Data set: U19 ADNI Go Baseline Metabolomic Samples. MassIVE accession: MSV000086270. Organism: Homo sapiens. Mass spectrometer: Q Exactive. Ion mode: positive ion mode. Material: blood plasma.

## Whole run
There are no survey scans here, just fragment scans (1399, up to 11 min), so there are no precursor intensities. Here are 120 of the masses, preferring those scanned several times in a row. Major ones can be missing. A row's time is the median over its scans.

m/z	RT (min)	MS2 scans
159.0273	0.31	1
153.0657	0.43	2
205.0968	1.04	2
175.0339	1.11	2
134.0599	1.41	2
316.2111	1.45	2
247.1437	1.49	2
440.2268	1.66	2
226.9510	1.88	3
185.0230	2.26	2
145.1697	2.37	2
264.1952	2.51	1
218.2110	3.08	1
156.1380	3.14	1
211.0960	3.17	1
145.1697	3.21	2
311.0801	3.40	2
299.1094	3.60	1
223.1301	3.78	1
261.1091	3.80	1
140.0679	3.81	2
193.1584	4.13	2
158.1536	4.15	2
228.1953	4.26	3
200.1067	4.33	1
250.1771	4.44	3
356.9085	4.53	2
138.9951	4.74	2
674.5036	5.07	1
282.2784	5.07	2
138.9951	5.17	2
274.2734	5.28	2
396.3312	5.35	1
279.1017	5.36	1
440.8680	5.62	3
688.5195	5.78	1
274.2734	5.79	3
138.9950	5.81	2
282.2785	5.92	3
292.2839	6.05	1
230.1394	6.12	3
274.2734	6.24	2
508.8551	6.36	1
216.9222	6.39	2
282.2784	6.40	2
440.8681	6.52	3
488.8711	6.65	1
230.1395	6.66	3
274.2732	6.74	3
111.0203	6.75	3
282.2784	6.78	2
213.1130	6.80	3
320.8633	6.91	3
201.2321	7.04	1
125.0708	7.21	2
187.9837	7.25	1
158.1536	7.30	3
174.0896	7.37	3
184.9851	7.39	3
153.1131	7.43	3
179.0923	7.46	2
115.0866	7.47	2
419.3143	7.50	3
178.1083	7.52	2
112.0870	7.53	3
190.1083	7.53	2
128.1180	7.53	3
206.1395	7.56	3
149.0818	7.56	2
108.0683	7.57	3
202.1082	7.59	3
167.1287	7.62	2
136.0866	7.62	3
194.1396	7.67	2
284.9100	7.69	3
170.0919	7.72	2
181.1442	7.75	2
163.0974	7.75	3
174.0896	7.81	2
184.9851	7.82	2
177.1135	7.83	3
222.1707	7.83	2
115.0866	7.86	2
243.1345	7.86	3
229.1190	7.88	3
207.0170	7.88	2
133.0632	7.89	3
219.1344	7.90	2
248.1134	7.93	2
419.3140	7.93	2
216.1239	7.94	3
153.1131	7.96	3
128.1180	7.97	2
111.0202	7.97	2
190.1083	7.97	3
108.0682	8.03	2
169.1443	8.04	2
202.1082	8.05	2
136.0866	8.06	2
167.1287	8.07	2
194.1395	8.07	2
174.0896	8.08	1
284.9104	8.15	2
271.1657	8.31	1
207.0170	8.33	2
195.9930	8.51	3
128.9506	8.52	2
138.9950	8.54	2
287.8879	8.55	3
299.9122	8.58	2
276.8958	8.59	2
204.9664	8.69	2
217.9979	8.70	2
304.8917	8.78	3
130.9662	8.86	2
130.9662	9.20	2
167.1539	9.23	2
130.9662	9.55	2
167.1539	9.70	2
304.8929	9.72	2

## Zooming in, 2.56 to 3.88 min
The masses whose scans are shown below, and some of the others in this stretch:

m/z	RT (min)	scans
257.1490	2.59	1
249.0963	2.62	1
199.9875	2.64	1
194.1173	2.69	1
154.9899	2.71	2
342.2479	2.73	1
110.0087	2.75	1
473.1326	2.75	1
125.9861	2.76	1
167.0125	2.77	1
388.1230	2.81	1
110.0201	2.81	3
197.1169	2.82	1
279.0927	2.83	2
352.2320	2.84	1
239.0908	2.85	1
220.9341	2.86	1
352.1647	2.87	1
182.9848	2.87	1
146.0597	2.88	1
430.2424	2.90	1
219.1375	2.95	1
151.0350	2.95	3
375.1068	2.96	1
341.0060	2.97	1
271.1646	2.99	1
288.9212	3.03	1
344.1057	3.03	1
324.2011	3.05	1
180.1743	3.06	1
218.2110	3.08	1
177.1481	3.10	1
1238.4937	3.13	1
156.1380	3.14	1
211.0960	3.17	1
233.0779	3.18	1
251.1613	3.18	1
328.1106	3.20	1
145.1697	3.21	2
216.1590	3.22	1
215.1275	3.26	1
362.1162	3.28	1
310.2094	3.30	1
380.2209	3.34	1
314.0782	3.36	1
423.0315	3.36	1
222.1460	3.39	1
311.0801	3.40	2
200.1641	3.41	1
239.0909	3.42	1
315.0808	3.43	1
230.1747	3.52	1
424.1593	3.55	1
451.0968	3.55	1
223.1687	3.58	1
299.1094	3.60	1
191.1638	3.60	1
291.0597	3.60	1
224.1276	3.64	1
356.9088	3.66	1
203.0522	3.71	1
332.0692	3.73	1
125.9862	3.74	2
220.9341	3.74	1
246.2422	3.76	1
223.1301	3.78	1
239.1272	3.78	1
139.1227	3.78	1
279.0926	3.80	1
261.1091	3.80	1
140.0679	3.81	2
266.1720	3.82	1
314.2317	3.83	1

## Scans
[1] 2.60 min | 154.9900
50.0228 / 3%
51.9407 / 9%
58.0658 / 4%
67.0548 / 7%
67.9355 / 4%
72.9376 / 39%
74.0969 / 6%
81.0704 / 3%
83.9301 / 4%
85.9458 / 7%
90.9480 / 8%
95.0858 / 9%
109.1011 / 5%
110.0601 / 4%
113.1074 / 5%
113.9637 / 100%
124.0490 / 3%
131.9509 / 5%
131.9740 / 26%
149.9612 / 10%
Likely inorganic or metal-containing ion. (p = 0.80)

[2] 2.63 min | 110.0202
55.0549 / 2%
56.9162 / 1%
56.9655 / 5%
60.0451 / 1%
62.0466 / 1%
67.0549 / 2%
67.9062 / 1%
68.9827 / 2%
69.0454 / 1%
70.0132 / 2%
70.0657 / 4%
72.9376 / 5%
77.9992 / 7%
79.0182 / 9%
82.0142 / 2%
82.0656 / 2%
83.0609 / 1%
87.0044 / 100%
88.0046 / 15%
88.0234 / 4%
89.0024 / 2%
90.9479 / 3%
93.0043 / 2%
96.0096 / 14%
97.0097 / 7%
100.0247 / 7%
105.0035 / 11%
Likely inorganic or metal-containing ion. (p = 0.91)

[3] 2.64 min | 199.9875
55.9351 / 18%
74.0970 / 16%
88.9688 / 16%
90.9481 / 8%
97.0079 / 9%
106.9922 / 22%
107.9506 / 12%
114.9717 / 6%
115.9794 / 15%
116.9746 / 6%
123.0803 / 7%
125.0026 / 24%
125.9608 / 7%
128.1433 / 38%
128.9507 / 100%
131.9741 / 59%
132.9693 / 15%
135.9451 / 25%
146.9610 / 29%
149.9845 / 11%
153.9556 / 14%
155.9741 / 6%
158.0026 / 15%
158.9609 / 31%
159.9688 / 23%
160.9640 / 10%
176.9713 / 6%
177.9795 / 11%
Likely inorganic or metal-containing ion. (p = 0.80)

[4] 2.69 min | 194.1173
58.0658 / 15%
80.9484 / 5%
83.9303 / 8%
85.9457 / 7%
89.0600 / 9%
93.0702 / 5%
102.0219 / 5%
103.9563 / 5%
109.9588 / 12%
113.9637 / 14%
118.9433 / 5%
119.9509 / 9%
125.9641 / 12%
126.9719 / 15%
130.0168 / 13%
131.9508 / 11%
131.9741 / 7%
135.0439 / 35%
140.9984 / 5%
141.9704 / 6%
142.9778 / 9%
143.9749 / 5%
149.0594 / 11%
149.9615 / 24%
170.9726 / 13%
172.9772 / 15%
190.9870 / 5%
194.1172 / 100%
Composition C11H16NO2+; not identified further. This scan alone may not settle the call.

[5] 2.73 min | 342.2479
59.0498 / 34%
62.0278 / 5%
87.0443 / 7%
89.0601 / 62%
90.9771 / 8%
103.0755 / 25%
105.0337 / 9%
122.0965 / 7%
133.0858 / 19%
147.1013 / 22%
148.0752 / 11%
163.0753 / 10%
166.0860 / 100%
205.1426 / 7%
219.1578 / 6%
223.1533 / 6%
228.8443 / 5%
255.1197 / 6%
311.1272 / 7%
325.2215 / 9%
Composition C15H36NO7+; not identified further. This scan alone may not settle the call. (p = 0.98).
Annotated peaks:
- 59.0498: C3H7O+
- 87.0443: C4H7O2+
- 89.0601: C4H9O2+
- 103.0755: C5H11O2+
- 105.0337: C7H5O+
- 133.0858: C6H13O3+
- 147.1013: C7H15O3+
- 163.0753: C10H11O2+
- 166.0860: C9H12NO2+
- 223.1533: C10H23O5+ (C5H13NO2 lost)
- 325.2215: C15H33O7+ (NH3 lost)

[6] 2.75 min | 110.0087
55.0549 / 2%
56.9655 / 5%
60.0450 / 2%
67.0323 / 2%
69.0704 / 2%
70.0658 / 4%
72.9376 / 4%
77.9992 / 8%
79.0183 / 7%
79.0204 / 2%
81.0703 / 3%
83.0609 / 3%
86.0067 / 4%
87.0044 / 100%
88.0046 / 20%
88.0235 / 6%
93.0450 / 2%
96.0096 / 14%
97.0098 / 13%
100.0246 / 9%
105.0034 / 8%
Reads as magnesium adduct ion (MgC3H4NO2+). (p = 0.94)

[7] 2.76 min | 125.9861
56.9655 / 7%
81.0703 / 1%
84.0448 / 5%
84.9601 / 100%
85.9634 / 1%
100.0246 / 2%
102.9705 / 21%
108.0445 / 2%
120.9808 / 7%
Reads as calcium adduct ion (CaC3H4NO2+). (p = 0.65)

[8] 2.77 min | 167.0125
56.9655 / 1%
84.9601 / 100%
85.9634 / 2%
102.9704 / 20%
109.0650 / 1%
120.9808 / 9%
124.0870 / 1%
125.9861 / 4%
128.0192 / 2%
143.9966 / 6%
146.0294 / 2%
Likely inorganic or metal-containing ion. (p = 0.80)

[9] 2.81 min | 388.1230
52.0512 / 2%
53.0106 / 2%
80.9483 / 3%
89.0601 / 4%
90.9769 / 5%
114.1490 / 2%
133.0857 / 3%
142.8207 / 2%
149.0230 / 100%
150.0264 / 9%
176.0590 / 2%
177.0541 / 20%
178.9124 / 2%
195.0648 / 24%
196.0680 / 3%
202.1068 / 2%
Tentatively CCOC(=O)c1ccccc1C(=O)OC1OC(C(=O)O)C(O)C(O)C1O or a related isomer (C16H18O10, [M+NH4]+). (p = 0.68).
Annotated peaks:
- 149.0230: C8H5O3+
- 177.0541: C10H9O3+
- 195.0648: C10H11O4+ (C6H11NO6 lost)

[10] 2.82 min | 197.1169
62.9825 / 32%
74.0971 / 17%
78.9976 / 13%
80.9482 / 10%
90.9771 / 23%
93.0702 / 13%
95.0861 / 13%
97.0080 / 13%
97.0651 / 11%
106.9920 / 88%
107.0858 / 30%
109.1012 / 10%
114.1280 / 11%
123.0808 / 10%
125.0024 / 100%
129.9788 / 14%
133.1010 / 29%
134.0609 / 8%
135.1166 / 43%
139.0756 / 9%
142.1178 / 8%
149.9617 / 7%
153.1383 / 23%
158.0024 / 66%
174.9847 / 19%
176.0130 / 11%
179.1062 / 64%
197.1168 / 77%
Composition C11H17O3+; not identified further. Some main peaks are unassigned, so the spectrum may be mixed.

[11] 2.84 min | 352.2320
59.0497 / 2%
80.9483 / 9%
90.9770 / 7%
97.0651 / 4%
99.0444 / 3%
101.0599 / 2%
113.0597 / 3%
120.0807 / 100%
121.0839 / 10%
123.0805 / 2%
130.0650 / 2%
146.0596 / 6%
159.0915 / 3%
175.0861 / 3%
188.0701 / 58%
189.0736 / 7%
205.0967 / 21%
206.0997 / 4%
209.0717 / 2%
Ion formula probably C16H34NO7+. (p = 0.51).
Annotated peaks:
- 97.0651: C6H9O+

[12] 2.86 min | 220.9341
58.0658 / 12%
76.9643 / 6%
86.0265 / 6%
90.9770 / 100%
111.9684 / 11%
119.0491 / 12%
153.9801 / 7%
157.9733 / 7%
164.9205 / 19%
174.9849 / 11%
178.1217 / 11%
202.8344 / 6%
Likely inorganic or metal-containing ion. This scan alone may not settle the call. (p = 0.78)

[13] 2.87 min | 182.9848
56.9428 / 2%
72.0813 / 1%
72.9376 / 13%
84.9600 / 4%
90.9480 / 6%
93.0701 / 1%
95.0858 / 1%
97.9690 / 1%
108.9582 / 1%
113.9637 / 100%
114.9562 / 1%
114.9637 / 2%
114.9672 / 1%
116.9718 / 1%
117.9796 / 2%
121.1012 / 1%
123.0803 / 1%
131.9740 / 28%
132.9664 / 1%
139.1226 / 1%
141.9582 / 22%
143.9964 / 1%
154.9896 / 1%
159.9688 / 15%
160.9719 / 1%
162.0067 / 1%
Likely inorganic or metal-containing ion. (p = 0.80)

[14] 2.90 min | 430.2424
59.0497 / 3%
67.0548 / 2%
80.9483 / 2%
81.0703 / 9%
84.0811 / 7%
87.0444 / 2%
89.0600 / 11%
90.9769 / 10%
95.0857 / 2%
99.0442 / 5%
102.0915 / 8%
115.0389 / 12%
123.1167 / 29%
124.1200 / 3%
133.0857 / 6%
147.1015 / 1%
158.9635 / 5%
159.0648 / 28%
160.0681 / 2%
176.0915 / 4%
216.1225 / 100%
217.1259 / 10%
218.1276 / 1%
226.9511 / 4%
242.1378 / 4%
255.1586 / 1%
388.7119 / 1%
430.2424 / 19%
Likely COC(=O)CCC(=O)OCCN1C(C)(C)CC(OC(=O)CCC(=O)OC)CC1(C)C (C21H35NO8, [M+H]+). (p = 0.77).
Annotated peaks:
- 81.0703: C6H9+
- 84.0811: C5H10N+ tetrahydropyridinium (piperidine type)
- 89.0600: C4H9O2+
- 99.0442: C5H7O2+
- 102.0915: C5H12NO+
- 115.0389: C5H7O3+
- 123.1167: C9H15+
- 133.0857: C6H13O3+
- 159.0648: C7H11O4+
- 216.1225: C10H18NO4+
- 430.2424: precursor
Structure candidates for C21H35NO8 [M+H]+, most likely first:
- 77% COC(=O)CCC(=O)OCCN1C(C)(C)CC(OC(=O)CCC(=O)OC)CC1(C)C
- 23% not listed

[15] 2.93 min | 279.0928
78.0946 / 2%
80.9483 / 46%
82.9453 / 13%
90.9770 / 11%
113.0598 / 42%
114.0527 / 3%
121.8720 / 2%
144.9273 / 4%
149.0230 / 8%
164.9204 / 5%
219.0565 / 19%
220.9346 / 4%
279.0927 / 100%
Ion formula probably C18H16OP+. Some main peaks are unassigned, so the spectrum may be mixed.

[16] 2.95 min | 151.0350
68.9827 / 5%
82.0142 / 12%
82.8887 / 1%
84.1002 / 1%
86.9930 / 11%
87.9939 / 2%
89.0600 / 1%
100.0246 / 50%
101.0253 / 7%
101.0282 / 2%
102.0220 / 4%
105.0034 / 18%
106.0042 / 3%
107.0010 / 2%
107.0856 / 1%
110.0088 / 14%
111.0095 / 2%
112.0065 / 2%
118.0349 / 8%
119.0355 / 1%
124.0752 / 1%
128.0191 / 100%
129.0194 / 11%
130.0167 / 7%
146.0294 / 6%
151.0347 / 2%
Reads as magnesium adduct ion (MgC5H7N2O2+). (p = 0.79)

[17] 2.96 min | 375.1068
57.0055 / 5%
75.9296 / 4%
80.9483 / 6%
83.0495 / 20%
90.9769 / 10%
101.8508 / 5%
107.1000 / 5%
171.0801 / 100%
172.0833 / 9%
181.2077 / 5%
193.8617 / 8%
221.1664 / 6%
Ion formula probably C19H19O8+. (p = 0.65).
Annotated peaks:
- 83.0495: C5H7O+
- 171.0801: C12H11O+

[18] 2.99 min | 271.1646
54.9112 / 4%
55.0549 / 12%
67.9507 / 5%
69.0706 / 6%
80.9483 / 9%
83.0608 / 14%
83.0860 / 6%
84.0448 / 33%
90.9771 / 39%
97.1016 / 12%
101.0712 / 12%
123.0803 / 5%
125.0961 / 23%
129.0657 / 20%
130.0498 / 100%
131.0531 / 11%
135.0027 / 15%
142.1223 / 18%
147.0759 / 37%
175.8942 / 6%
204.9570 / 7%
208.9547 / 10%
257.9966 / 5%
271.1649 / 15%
Likely the lipid FA 8:1 amide of glutamine (C13H22N2O4, [M+H]+). (p = 0.76).
Annotated peaks:
- 55.0549: C4H7+
- 69.0706: C5H9+
- 83.0608: C4H7N2+ (C9H16O4 lost)
- 83.0860: C6H11+ (C7H12N2O4 lost)
- 84.0448: C4H6NO+ (C9H17NO3 lost)
- 97.1016: C7H13+ (C6H10N2O4 lost)
- 101.0712: C4H9N2O+ (C9H14O3 lost)
- 123.0803: C8H11O+ (C5H12N2O3 lost)
- 125.0961: C8H13O+ (C5H10N2O3 lost)
- 129.0657: C5H9N2O2+ (C8H14O2 lost)
- 130.0498: C5H8NO3+ (C8H15NO lost)
- 142.1223: C8H16NO+ (C5H7NO3 lost)
- 147.0759: C5H11N2O3+ (C8H12O lost)
- 271.1649: precursor

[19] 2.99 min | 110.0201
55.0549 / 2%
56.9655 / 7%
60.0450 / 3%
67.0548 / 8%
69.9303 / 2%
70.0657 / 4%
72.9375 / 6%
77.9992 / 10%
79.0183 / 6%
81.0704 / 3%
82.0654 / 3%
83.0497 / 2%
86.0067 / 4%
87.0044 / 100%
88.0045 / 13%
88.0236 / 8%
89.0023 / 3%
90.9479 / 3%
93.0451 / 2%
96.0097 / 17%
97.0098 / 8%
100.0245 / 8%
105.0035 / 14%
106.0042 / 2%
Likely inorganic or metal-containing ion. (p = 0.91)

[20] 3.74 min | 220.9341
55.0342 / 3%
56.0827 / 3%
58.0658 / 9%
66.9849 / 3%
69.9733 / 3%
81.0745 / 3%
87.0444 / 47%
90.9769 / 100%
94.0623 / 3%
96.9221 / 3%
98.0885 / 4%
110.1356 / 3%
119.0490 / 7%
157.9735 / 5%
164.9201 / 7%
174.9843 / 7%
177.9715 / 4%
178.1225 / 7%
Likely inorganic or metal-containing ion. (p = 0.80)

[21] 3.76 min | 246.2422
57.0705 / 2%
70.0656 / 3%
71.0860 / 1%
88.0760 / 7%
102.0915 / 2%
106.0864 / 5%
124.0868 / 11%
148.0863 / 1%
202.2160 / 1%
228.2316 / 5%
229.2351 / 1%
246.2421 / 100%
Composition C14H32NO2+; not identified further. (p = 1.00). Class: Fatty Acyls.
Annotated peaks:
- 57.0705: C4H9+ (C10H23NO2 lost)
- 71.0860: C5H11+ (C9H21NO2 lost)
- 202.2160: C12H28NO+ (C2H4O lost)
- 228.2316: C14H30NO+ (H2O lost)
- 246.2421: precursor

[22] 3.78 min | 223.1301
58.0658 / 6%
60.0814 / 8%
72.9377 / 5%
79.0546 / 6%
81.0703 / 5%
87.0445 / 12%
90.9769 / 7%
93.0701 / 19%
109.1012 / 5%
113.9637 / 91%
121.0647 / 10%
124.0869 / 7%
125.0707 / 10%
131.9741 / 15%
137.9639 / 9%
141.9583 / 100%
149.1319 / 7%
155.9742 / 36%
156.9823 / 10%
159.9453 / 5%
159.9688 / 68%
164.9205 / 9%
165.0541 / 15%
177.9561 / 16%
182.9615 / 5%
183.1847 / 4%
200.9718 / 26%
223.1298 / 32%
Composition C11H20NaO3+; not identified further. Another ion of the same compound would help confirm this. Some main peaks are unassigned, so the spectrum may be mixed.

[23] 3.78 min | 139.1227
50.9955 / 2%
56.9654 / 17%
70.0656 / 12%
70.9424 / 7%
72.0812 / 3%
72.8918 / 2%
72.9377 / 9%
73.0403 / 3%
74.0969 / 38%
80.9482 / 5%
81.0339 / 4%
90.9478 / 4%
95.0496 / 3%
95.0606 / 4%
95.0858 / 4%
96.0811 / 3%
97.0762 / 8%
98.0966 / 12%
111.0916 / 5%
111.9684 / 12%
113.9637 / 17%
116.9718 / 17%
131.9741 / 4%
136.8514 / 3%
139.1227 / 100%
Ion formula probably C8H15N2+. This spectrum alone may not be enough to confirm it.

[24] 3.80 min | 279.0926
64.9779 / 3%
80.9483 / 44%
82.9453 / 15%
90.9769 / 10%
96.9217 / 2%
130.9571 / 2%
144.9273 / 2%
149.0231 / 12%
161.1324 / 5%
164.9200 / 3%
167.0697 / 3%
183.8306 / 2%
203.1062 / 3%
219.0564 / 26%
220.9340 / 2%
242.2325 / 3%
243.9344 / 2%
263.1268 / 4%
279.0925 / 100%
Composition C18H16OP+; not identified further. This scan alone may not settle the call.

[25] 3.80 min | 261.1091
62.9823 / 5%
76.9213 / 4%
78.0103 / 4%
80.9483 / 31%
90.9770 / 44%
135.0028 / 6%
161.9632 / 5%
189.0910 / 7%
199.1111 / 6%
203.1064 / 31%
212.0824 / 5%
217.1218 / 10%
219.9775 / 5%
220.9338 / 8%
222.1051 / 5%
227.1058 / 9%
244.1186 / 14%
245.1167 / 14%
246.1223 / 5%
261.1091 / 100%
Composition C13H18NaO4+; not identified further. Another ion of the same compound would help confirm this.

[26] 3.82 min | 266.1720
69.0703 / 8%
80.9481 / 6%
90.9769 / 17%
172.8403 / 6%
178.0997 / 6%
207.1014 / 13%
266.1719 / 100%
Ion formula probably C13H25NNaO3+. Another ion of the same compound would help confirm this.

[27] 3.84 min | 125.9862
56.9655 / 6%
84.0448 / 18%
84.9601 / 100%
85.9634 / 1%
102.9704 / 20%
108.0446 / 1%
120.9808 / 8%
Reads as calcium adduct ion (CaC3H4NO2+). (p = 0.65)

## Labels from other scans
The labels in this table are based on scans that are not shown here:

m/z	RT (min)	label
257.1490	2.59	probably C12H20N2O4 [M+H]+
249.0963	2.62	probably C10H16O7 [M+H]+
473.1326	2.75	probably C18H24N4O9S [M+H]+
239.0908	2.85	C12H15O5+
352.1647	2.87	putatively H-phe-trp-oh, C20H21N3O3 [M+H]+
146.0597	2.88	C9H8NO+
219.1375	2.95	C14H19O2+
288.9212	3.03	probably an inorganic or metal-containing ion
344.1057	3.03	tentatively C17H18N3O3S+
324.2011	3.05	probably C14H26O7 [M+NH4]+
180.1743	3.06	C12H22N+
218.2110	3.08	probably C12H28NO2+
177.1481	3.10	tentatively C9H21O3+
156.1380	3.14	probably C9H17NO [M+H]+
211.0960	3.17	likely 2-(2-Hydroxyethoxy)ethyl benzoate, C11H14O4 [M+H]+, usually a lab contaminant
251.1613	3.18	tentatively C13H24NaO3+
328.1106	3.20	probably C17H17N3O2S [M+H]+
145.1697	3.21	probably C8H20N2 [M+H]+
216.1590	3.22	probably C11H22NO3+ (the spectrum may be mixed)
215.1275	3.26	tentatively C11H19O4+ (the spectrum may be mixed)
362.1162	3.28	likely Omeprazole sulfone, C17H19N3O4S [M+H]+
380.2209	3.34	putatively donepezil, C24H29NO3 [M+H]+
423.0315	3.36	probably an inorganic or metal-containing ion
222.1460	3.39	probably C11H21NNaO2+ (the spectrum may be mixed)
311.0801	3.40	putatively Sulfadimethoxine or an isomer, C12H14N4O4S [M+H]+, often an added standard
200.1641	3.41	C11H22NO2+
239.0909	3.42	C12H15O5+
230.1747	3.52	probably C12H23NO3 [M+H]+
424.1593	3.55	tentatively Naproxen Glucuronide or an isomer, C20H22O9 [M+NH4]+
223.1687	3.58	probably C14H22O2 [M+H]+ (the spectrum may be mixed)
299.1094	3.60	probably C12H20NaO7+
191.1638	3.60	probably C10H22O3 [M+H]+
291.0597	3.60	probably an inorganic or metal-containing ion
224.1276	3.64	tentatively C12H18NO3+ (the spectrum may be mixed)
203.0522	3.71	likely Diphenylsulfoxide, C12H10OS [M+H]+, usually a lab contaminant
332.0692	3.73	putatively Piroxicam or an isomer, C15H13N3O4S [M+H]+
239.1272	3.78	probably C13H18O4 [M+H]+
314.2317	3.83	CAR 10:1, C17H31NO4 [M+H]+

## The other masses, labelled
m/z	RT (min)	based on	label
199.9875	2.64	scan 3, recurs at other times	probably an inorganic or metal-containing ion (perhaps background, or a peak's tail)
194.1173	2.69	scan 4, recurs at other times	probably C11H16NO2+ (perhaps background, or a peak's tail)
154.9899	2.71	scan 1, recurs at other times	probably an inorganic or metal-containing ion (perhaps background, or a peak's tail)
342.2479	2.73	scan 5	probably C15H36NO7+
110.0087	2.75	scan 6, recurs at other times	probably a magnesium adduct ion (perhaps background, or a peak's tail)
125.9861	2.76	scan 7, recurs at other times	probably a calcium adduct ion (perhaps background, or a peak's tail)
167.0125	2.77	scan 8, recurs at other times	probably an inorganic or metal-containing ion (perhaps background, or a peak's tail)
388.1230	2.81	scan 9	tentatively CCOC(=O)c1ccccc1C(=O)OC1OC(C(=O)O)C(O)C(O)C1O or an isomer, C16H18O10 [M+NH4]+
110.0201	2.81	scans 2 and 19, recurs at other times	probably an inorganic or metal-containing ion (perhaps background, or a peak's tail)
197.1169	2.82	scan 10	probably C11H17O3+ (the spectrum may be mixed)
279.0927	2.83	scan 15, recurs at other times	tentatively C18H16OP+ (the spectrum may be mixed) (perhaps background, or a peak's tail)
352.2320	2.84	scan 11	tentatively C16H34NO7+
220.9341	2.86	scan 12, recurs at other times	probably an inorganic or metal-containing ion (perhaps background, or a peak's tail)
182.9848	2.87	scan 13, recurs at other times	probably an inorganic or metal-containing ion (perhaps background, or a peak's tail)
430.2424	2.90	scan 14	likely COC(=O)CCC(=O)OCCN1C(C)(C)CC(OC(=O)CCC(=O)OC)CC1(C)C, C21H35NO8 [M+H]+, usually a lab contaminant
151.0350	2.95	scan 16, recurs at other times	probably a magnesium adduct ion (perhaps background, or a peak's tail)
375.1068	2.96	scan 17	tentatively C19H19O8+
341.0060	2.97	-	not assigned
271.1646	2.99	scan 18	likely FA 8:1 amide of glutamine, C13H22N2O4 [M+H]+
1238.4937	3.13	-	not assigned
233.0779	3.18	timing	probably [M+Na]+ of the molecule that gives 211.0960 (likely 2-(2-Hydroxyethoxy)ethyl benzoate), usually a lab contaminant
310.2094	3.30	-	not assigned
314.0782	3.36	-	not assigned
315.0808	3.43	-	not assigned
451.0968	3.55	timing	probably [M+2Na-H]+ of the molecule that gives 424.1593 (tentatively Naproxen Glucuronide or an isomer)
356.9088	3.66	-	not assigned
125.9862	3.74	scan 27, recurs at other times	probably a calcium adduct ion (perhaps background, or a peak's tail)
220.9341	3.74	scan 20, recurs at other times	probably an inorganic or metal-containing ion (perhaps background, or a peak's tail)
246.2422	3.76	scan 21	C14H32NO2+
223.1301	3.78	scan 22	probably C11H20NaO3+ (the spectrum may be mixed)
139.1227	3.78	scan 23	tentatively C8H15N2+
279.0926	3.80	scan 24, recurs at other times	probably C18H16OP+ (perhaps background, or a peak's tail)
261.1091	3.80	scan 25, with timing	probably [M+Na]+ of the molecule that gives 239.1272 (C13H18O4)
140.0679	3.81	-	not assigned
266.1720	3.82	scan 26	tentatively C13H25NNaO3+

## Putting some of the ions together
- At 3.17 min, 2 masses probably come from one molecule, likely 2-(2-Hydroxyethoxy)ethyl benzoate (C11H14O4), usually a lab contaminant: 211.0960 [M+H]+ and 233.0779 [M+Na]+.
- At 3.55 min, 2 masses probably come from one molecule, tentatively Naproxen Glucuronide or an isomer (C20H22O9): 424.1593 [M+NH4]+ and 451.0968 [M+2Na-H]+.
- At 3.78 min, 2 masses probably come from one molecule, C13H18O4: 239.1272 [M+H]+ and 261.1091 [M+Na]+.